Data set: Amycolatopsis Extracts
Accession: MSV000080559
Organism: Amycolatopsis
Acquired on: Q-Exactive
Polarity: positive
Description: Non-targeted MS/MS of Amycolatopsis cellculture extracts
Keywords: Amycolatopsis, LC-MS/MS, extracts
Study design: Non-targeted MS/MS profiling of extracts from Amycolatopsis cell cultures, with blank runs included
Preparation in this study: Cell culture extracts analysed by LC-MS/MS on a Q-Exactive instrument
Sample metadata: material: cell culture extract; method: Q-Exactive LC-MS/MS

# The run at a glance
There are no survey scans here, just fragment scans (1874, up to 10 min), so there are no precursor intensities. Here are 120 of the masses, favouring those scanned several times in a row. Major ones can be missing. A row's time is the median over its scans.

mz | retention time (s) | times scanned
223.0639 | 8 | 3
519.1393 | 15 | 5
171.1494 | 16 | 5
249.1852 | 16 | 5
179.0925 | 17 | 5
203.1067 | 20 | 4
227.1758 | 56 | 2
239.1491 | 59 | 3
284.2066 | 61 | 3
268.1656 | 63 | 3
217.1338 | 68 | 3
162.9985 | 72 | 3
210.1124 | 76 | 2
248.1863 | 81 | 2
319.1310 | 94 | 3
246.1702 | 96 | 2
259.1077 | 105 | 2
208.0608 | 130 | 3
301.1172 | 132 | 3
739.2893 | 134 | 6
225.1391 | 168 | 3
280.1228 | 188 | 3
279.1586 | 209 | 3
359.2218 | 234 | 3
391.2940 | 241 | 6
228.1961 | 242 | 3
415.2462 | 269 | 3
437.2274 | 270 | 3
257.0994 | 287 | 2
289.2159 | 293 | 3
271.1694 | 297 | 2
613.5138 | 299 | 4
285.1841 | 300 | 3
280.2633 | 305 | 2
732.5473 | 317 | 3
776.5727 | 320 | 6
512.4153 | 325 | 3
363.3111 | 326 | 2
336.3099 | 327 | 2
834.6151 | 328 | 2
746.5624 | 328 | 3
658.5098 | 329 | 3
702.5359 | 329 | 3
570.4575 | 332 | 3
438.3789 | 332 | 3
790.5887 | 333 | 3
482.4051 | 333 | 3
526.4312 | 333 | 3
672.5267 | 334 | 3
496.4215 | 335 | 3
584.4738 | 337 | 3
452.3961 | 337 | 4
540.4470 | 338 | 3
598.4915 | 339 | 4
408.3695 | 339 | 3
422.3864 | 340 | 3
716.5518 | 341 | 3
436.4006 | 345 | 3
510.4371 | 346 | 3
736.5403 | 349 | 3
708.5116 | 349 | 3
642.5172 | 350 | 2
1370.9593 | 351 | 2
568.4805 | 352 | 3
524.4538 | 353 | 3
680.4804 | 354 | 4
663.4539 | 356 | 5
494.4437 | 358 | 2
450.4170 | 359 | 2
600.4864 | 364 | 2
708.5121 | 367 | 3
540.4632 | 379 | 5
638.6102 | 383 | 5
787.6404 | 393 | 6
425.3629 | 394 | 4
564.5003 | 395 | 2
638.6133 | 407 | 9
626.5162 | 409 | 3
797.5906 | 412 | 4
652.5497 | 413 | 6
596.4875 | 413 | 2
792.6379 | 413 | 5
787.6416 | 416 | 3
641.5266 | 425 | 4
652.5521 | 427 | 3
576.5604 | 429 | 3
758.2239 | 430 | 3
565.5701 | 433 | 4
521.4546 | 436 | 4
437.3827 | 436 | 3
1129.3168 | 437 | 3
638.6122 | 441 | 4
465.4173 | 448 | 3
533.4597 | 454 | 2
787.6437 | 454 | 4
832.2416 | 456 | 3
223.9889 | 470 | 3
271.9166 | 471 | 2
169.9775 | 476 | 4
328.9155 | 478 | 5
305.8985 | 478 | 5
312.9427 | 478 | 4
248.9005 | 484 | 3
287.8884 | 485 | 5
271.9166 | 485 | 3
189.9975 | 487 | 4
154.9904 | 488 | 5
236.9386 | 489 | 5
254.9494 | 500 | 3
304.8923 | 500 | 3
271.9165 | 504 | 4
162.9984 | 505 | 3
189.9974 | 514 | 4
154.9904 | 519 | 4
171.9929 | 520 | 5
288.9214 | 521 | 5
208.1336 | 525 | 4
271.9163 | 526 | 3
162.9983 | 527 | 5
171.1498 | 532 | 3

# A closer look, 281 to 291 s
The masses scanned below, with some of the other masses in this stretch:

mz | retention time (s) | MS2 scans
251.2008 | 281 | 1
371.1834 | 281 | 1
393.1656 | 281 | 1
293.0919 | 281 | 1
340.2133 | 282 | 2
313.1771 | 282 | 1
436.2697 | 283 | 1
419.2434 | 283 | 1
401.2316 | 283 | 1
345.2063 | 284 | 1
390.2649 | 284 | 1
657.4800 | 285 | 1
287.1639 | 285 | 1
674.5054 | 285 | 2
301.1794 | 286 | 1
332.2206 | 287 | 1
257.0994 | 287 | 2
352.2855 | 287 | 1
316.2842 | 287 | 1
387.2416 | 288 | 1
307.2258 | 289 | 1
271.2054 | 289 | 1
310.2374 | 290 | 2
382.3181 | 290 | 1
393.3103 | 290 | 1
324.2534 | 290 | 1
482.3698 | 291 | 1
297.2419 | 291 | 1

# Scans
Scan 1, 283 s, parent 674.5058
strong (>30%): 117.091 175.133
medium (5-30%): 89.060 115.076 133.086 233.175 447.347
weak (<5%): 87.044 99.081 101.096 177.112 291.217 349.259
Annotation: Likely PPG (11), CC(O)COC(C)COC(C)COC(C)COC(C)COC(C)COC(C)COC(C)COC(C)COC(C)COC(C)CO (C33H68O12, [M+NH4]+).
Peak formulas, by exact mass: m/z 291.217 C15H31O5+ | m/z 233.175 C12H25O4+ | m/z 175.133 C9H19O3+ | m/z 133.086 C6H13O3+ | m/z 117.091 C6H13O2+ | m/z 115.076 C6H11O2+ | m/z 99.081 C6H11O+ | m/z 89.060 C4H9O2+ (*COC(C)CO)
Possible structures for C33H68O12 [M+NH4]+ (probability): PPG (11), CC(O)COC(C)COC(C)COC(C)COC(C)COC(C)COC(C)COC(C)COC(C)COC(C)COC(C)CO (0.71) | other (0.29)

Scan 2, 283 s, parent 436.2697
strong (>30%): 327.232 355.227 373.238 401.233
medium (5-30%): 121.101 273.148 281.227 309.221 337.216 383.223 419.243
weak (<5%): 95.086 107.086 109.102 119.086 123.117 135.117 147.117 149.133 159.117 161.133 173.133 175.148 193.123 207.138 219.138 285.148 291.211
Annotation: [M+NH4]+ of C24H34O6; a weak lead is CC(C)C1=CC23CCC4C(C)(C(=O)O)CCCC4(C)C2CC1C(C(=O)O)C3C(=O)O or something close to it.
Peak formulas, by exact mass: m/z 419.243 C24H35O6+ (loss of NH3) | m/z 401.233 C24H33O5+ (loss of H2O + NH3) | m/z 383.223 C24H31O4+ (loss of 2 H2O + NH3) | m/z 373.238 C23H33O4+ (loss of CH5NO2) | m/z 355.227 C23H31O3+ | m/z 337.216 C23H29O2+ | m/z 327.232 C22H31O2+ | m/z 309.221 C22H29O+ | m/z 281.227 C21H29+ | m/z 273.148 C17H21O3+ | m/z 219.138 C14H19O2+ | m/z 193.123 C12H17O2+ | m/z 173.133 C13H17+ | m/z 147.117 C11H15+ | m/z 121.101 C9H13+ | m/z 95.086 C7H11+
Possible structures for C24H34O6 [M+NH4]+ (probability): CC(C)C1=CC23CCC4C(C)(C(=O)O)CCCC4(C)C2CC1C(C(=O)O)C3C(=O)O (0.36) | CC(C)C1=CC23CCC4C(C)(C(=O)O)CCCC4(C)C2CC1C(OC=O)C3C(=O)O (0.06) | CC(C)C12C=C3C(CC4C(C)(C(=O)O)CCCC4(C)C3CC1)C(C(=O)O)C2C(=O)O (0.04) | other (0.54)

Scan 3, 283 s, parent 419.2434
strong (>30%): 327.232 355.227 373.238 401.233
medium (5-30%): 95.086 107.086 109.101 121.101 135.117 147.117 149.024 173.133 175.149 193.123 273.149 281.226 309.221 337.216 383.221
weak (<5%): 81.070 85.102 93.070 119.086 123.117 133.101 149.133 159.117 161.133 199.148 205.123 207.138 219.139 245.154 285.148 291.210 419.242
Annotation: Comes out with scan 2, and together they fit one molecule, C24H34O6, as [M+NH4]+ there and [M+H]+ here. That would make the ion C24H35O6+.
Peak formulas, by exact mass: m/z 419.242 C24H35O6+ (precursor) | m/z 401.233 C24H33O5+ (loss of H2O) | m/z 383.221 C24H31O4+ (loss of 2 H2O) | m/z 373.238 C23H33O4+ (loss of CH2O2) | m/z 355.227 C23H31O3+ (loss of CH2O2 + H2O) | m/z 337.216 C23H29O2+ | m/z 327.232 C22H31O2+ (loss of C2H4O4) | m/z 309.221 C22H29O+ | m/z 281.226 C21H29+ | m/z 273.149 C17H21O3+ | m/z 245.154 C16H21O2+ | m/z 219.139 C14H19O2+ | m/z 193.123 C12H17O2+ | m/z 175.149 C13H19+ | m/z 173.133 C13H17+ | m/z 161.133 C12H17+ | m/z 159.117 C12H15+ | m/z 149.133 C11H17+ | m/z 149.024 C8H5O3+ | m/z 147.117 C11H15+ | m/z 135.117 C10H15+ | m/z 133.101 C10H13+ | m/z 121.101 C9H13+ | m/z 109.101 C8H13+ | m/z 107.086 C8H11+ | m/z 95.086 C7H11+

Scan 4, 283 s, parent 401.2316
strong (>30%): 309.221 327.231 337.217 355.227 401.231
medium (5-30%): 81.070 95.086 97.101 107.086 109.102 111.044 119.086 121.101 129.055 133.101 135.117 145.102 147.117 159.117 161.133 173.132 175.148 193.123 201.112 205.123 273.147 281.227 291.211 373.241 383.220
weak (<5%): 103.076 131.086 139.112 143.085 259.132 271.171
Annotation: Comes out with scan 2, and the two masses fit one molecule, C24H34O6, as [M+NH4]+ there and [M+H-H2O]+ here. The ion is then C24H33O5+.
Peak formulas, by exact mass: m/z 401.231 C24H33O5+ (precursor) | m/z 383.220 C24H31O4+ (loss of H2O) | m/z 355.227 C23H31O3+ (loss of CH2O2) | m/z 337.217 C23H29O2+ (loss of CH2O2 + H2O) | m/z 327.231 C22H31O2+ (loss of C2H2O3) | m/z 309.221 C22H29O+ (loss of C2H4O4) | m/z 291.211 C22H27+ | m/z 281.227 C21H29+ | m/z 259.132 C16H19O3+ | m/z 205.123 C13H17O2+ | m/z 201.112 C10H17O4+ | m/z 193.123 C12H17O2+ | m/z 175.148 C13H19+ | m/z 173.132 C13H17+ | m/z 161.133 C12H17+ | m/z 159.117 C12H15+ | m/z 147.117 C11H15+ | m/z 145.102 C11H13+ | m/z 143.085 C11H11+ | m/z 139.112 C9H15O+ | m/z 135.117 C10H15+ | m/z 133.101 C10H13+ | m/z 131.086 C10H11+ | m/z 129.055 C6H9O3+ | m/z 121.101 C9H13+ | m/z 119.086 C9H11+ | m/z 111.044 C6H7O2+ | m/z 109.102 C8H13+ | m/z 107.086 C8H11+ | m/z 103.076 C5H11O2+ | m/z 97.101 C7H13+ | m/z 95.086 C7H11+ | m/z 81.070 C6H9+

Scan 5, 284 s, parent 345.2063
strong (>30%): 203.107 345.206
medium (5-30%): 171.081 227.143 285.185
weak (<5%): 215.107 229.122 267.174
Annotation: The ion is C21H29O4+.
Peak formulas, by exact mass: m/z 345.206 C21H29O4+ (precursor) | m/z 285.185 C19H25O2+ (loss of C2H4O2) | m/z 227.143 C16H19O+ | m/z 215.107 C14H15O2+ | m/z 203.107 C13H15O2+ | m/z 171.081 C12H11O+

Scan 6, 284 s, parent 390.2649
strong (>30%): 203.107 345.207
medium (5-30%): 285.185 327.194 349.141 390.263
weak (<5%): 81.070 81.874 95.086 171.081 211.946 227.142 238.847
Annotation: Mass differences fit C2H7N to 345.207. Formula candidates: C23H36NO4+ 0.84. If right, neutral C23H35NO4, [M+H]+. Assuming C23H36NO4+: assigned ions: 345.207 C21H29O4+, 327.194 C21H27O3+, 285.185 C19H25O2+, 203.107 C13H15O2+, 171.081 C12H11O+.

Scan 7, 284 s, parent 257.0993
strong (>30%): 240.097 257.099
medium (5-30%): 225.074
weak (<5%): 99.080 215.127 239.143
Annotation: Ion C16H17OS+, likely [M+H]+ of C16H16OS; structure open.
Peak formulas, by exact mass: m/z 257.099 C16H17OS+ (precursor) | m/z 240.097 C16H16S+• | m/z 225.074 C15H13S+ (loss of CH4O)
Possible structures for C16H16OS [M+H]+ (probability): 3-ethyl-8-methyl-6H-benzo[c]thiochromene 5-oxide, CCc1ccc2c(c1)S(=O)Cc1cc(C)ccc1-2 (0.04) | 2,9,9-trimethylthioxanthene 10-oxide, Cc1ccc2c(c1)C(C)(C)c1ccccc1S2=O (0.03) | CCc1ccc2c(c1)S(=O)c1cc(CC)ccc1-2 (in silico) (0.03) | other (0.90)

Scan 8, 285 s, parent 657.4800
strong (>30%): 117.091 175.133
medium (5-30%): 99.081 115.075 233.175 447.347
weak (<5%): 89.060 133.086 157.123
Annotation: Elutes with scan 1, and the two masses fit one molecule, C33H68O12, as [M+NH4]+ there and [M+H]+ here. Likely PPG (11), CC(O)COC(C)COC(C)COC(C)COC(C)COC(C)COC(C)COC(C)COC(C)COC(C)COC(C)CO (C33H68O12, [M+H]+). Class: Organooxygen compounds.
Peak formulas, by exact mass: m/z 233.175 C12H25O4+ | m/z 175.133 C9H19O3+ | m/z 117.091 C6H13O2+ | m/z 115.075 C6H11O2+ | m/z 99.081 C6H11O+
Possible structures for C33H68O12 [M+H]+ (probability): PPG (11), CC(O)COC(C)COC(C)COC(C)COC(C)COC(C)COC(C)COC(C)COC(C)COC(C)COC(C)CO (0.89) | other (0.11)

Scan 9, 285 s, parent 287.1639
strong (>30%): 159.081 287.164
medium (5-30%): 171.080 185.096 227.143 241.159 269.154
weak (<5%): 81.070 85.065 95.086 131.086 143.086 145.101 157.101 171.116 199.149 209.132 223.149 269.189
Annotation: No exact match. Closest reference: 1,4a-dimethyl-9-oxo-7-propan-2-yl-3,4,10,10a-tetrahydro-2H-phenanthrene-1-carboxylic acid, CC(C)c1ccc2c(c1)C(=O)CC1C(C)(C(=O)O)CCCC21C ([M+H]+ 315.1955), shifted by -28.0313 (-C2H4). (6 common, 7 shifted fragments) Ion C18H23O3+, neutral C18H22O3. The scaffold is a hypothesis.
Peak formulas, by exact mass: m/z 287.164 C18H23O3+ (precursor) | m/z 241.159 C17H21O+ (loss of CH2O2) | m/z 227.143 C16H19O+ (loss of C2H4O2) | m/z 223.149 C17H19+ (loss of CH2O2 + H2O) | m/z 209.132 C16H17+ (loss of C2H6O3) | m/z 199.149 C15H19+ (loss of C3H4O3) | m/z 185.096 C13H13O+ | m/z 171.080 C12H11O+ | m/z 159.081 C11H11O+ | m/z 145.101 C11H13+ | m/z 131.086 C10H11+

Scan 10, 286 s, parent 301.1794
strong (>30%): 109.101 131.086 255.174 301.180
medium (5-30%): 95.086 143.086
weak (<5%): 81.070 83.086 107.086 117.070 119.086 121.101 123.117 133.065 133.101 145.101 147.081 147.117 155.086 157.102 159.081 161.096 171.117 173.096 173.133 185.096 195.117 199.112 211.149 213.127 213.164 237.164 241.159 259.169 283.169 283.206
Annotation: Ion C19H25O3+, likely [M+H]+ of C19H24O3; structure open. Class: Prenol lipids.
Peak formulas, by exact mass: m/z 301.180 C19H25O3+ (precursor) | m/z 283.169 C19H23O2+ (loss of H2O) | m/z 255.174 C18H23O+ (loss of CH2O2) | m/z 237.164 C18H21+ (loss of CH2O2 + H2O) | m/z 211.149 C16H19+ (loss of C3H6O3) | m/z 199.112 C14H15O+ | m/z 185.096 C13H13O+ | m/z 173.096 C12H13O+ | m/z 159.081 C11H11O+ | m/z 147.081 C10H11O+ | m/z 143.086 C11H11+ | m/z 133.065 C9H9O+ | m/z 131.086 C10H11+ | m/z 121.101 C9H13+ | m/z 117.070 C9H9+ | m/z 109.101 C8H13+ | m/z 95.086 C7H11+ | m/z 81.070 C6H9+
Possible structures for C19H24O3 [M+H]+ (probability): Angustanoic acid G, CC(=O)c1ccc2c(c1)CCC1C(C)(C(=O)O)CCCC21C (0.49) | other (0.51)

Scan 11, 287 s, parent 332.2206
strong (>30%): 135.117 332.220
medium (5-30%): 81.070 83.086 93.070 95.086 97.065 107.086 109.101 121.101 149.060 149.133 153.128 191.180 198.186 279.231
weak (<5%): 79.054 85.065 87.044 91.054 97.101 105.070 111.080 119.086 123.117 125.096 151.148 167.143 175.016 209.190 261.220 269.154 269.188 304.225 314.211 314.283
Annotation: Ion formula probably C18H31NNaO3+. Another ion of the same compound would help confirm this.
Peak formulas, by exact mass: m/z 332.220 C18H31NNaO3+ (precursor) | m/z 314.211 C18H29NNaO2+ (loss of H2O) | m/z 279.231 C18H31O2+ (loss of NNaO) | m/z 209.190 C14H25O+ | m/z 198.186 C12H24NO+ | m/z 191.180 C14H23+ | m/z 153.128 C10H17O+ | m/z 151.148 C11H19+ | m/z 149.133 C11H17+ | m/z 149.060 C9H9O2+ | m/z 135.117 C10H15+ | m/z 125.096 C8H13O+ | m/z 123.117 C9H15+ | m/z 121.101 C9H13+ | m/z 119.086 C9H11+ | m/z 109.101 C8H13+ | m/z 107.086 C8H11+ | m/z 97.101 C7H13+ | m/z 97.065 C6H9O+ | m/z 95.086 C7H11+ | m/z 93.070 C7H9+ | m/z 91.054 C7H7+ | m/z 87.044 C4H7O2+ | m/z 83.086 C6H11+ | m/z 81.070 C6H9+

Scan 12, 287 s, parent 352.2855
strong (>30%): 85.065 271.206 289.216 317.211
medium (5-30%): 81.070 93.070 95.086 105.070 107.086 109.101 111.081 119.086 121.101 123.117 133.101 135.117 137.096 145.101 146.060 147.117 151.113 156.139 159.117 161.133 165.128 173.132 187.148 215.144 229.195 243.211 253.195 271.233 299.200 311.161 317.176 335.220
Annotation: Small ions: 161.133 C12H17+, 156.139 C9H18NO+, 151.113 C10H15O+, 147.117 C11H15+, 145.101 C11H13+, 135.117 C10H15+, 133.101 C10H13+, 123.117 C9H15+, 121.101 C9H13+, 119.086 C9H11+, 111.081 C7H11O+, 109.101 C8H13+, 107.086 C8H11+, 105.070 C8H9+, 95.086 C7H11+, 93.070 C7H9+, 85.065 C5H9O+, 81.070 C6H9+.

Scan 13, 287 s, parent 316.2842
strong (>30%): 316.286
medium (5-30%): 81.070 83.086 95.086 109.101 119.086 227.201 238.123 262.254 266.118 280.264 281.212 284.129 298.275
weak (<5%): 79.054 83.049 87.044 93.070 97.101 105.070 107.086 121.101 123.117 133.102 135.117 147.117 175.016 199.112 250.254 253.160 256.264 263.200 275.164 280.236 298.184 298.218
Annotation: Ion formula probably C18H38NO3+.
Peak formulas, by exact mass: m/z 316.286 C18H38NO3+ (precursor) | m/z 298.275 C18H36NO2+ (loss of H2O) | m/z 280.264 C18H34NO+ (loss of 2 H2O) | m/z 262.254 C18H32N+ (loss of 3 H2O) | m/z 256.264 C16H34NO+ (loss of C2H4O2) | m/z 250.254 C17H32N+ | m/z 227.201 C14H27O2+ (loss of C4H11NO) | m/z 147.117 C11H15+ | m/z 135.117 C10H15+ | m/z 133.102 C10H13+ | m/z 123.117 C9H15+ | m/z 121.101 C9H13+ | m/z 119.086 C9H11+ | m/z 109.101 C8H13+ | m/z 107.086 C8H11+ | m/z 105.070 C8H9+ | m/z 97.101 C7H13+ | m/z 95.086 C7H11+ | m/z 93.070 C7H9+ | m/z 87.044 C4H7O2+ | m/z 83.086 C6H11+ | m/z 83.049 C5H7O+ | m/z 81.070 C6H9+ | m/z 79.054 C6H7+

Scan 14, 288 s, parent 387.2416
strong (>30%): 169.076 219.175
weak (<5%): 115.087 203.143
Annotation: Formula candidates: C26H31N2O+ 0.14.

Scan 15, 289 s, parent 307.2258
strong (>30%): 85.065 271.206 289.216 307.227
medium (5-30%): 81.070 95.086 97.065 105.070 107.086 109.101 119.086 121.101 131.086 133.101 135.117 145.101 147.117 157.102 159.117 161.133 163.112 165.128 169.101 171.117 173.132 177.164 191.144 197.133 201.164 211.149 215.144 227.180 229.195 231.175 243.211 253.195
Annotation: Ion C19H31O3+, likely [M+H]+ of C19H30O3; structure open.
Peak formulas, by exact mass: m/z 307.227 C19H31O3+ (precursor) | m/z 289.216 C19H29O2+ (loss of H2O) | m/z 271.206 C19H27O+ (loss of 2 H2O) | m/z 253.195 C19H25+ (loss of 3 H2O) | m/z 243.211 C18H27+ (loss of CH2O2 + H2O) | m/z 231.175 C16H23O+ (loss of C3H8O2) | m/z 229.195 C17H25+ (loss of C2H6O3) | m/z 227.180 C17H23+ | m/z 211.149 C16H19+ | m/z 201.164 C15H21+ | m/z 191.144 C13H19O+ | m/z 177.164 C13H21+ | m/z 173.132 C13H17+ | m/z 165.128 C11H17O+ | m/z 163.112 C11H15O+ | m/z 161.133 C12H17+ | m/z 159.117 C12H15+ | m/z 157.102 C12H13+ | m/z 147.117 C11H15+ | m/z 145.101 C11H13+ | m/z 135.117 C10H15+ | m/z 133.101 C10H13+ | m/z 131.086 C10H11+ | m/z 121.101 C9H13+ | m/z 119.086 C9H11+ | m/z 109.101 C8H13+ | m/z 107.086 C8H11+ | m/z 105.070 C8H9+ | m/z 97.065 C6H9O+ | m/z 95.086 C7H11+ | m/z 85.065 C5H9O+ | m/z 81.070 C6H9+
Possible structures for C19H30O3 [M+H]+ (probability): Oxandrolone, CC12COC(=O)CC1CCC1C2CCC2(C)C1CCC2(C)O (0.15) | CC12CCC(=O)OC1CCC1C2CCC2(C)C1CCC2(C)O (0.10) | dihydromonacolin L, CC1CCC2C(C=CC(C)C2CCC2CC(O)CC(=O)O2)C1 (0.05) | CC1CC2OC(=O)CCC2C2CCC3(C)C(CCC3(C)O)C12 (0.05) | other (0.65)

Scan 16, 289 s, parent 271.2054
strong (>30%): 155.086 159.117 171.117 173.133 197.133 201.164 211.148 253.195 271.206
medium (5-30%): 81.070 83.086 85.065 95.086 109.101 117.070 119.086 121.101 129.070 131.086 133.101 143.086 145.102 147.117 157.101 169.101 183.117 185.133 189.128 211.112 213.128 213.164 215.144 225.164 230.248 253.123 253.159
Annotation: Appears at about the same time as scan 15, and together they fit one molecule, C19H30O3, as [M+H]+ there and [M+H-2H2O]+ here. So this ion is probably C19H27O+.
Peak formulas, by exact mass: m/z 271.206 C19H27O+ (precursor) | m/z 253.195 C19H25+ (loss of H2O) | m/z 225.164 C17H21+ (loss of C2H6O) | m/z 215.144 C15H19O+ (loss of C4H8) | m/z 213.164 C16H21+ (loss of C3H6O) | m/z 213.128 C15H17O+ (loss of C4H10) | m/z 211.148 C16H19+ (loss of C3H8O) | m/z 201.164 C15H21+ (loss of C4H6O) | m/z 197.133 C15H17+ (loss of C4H10O) | m/z 189.128 C13H17O+ (loss of C6H10) | m/z 185.133 C14H17+ (loss of C5H10O) | m/z 183.117 C14H15+ (loss of C5H12O) | m/z 173.133 C13H17+ (loss of C6H10O) | m/z 171.117 C13H15+ | m/z 169.101 C13H13+ | m/z 159.117 C12H15+ | m/z 157.101 C12H13+ | m/z 155.086 C12H11+ | m/z 147.117 C11H15+ | m/z 145.102 C11H13+ | m/z 143.086 C11H11+ | m/z 133.101 C10H13+ | m/z 131.086 C10H11+ | m/z 129.070 C10H9+ | m/z 121.101 C9H13+ | m/z 119.086 C9H11+ | m/z 117.070 C9H9+ | m/z 109.101 C8H13+ | m/z 95.086 C7H11+ | m/z 85.065 C5H9O+ | m/z 83.086 C6H11+ | m/z 81.070 C6H9+

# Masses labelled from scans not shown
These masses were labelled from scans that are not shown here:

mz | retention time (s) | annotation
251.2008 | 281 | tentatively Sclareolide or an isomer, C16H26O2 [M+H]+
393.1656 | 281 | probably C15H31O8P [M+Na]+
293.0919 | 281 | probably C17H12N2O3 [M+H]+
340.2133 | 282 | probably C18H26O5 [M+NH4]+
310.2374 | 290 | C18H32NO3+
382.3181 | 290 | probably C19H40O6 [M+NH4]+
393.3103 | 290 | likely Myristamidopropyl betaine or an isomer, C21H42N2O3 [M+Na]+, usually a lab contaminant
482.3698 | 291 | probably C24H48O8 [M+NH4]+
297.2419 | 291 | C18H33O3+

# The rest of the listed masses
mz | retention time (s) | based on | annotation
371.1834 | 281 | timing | probably [M+H]+ of the molecule that gives 393.1656 (C15H31O8P)
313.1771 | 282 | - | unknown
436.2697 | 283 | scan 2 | tentatively CC(C)C1=CC23CCC4C(C)(C(=O)O)CCCC4(C)C2CC1C(C(=O)O)C3C(=O)O or an isomer, C24H34O6 [M+NH4]+
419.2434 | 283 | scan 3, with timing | probably [M+H]+ of the molecule that gives 436.2697 (C24H34O6)
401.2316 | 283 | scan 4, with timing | probably [M+H-H2O]+ of the molecule that gives 436.2697 (C24H34O6)
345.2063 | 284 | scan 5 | C21H29O4+
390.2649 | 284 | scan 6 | unknown
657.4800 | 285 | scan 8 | likely PPG (11), C33H68O12 [M+H]+, usually a lab contaminant
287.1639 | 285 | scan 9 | probably C18H22O3 [M+H]+
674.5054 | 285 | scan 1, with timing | probably [M+NH4]+ of the molecule that gives 657.4800 (likely PPG (11)), usually a lab contaminant
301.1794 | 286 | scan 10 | probably C19H24O3 [M+H]+
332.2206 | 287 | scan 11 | tentatively C18H31NNaO3+
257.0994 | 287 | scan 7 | probably C16H16OS [M+H]+
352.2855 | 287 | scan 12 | unknown
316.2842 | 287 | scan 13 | tentatively C18H38NO3+
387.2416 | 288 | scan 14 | unknown
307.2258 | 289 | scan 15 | probably C19H30O3 [M+H]+
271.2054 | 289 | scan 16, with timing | probably [M+H-2H2O]+ of the molecule that gives 307.2258 (C19H30O3)
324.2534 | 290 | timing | probably [M+NH4]+ of the molecule that gives 307.2258 (C19H30O3)

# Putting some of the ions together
- At 281 s, 2 masses probably come from one molecule, C15H31O8P: 393.1656 [M+Na]+ and 371.1834 [M+H]+.
- At 283 s, 3 masses probably come from one molecule, tentatively CC(C)C1=CC23CCC4C(C)(C(=O)O)CCCC4(C)C2CC1C(C(=O)O)C3C(=O)O or an isomer (C24H34O6): 436.2697 [M+NH4]+, 419.2434 [M+H]+ and 401.2316 [M+H-H2O]+.
- At 285 s, 2 masses probably come from one molecule, likely PPG (11) (C33H68O12), usually a lab contaminant: 657.4800 [M+H]+ and 674.5054 [M+NH4]+.
- At 289 s, 3 masses probably come from one molecule, C19H30O3: 307.2258 [M+H]+, 324.2534 [M+NH4]+ and 271.2054 [M+H-2H2O]+.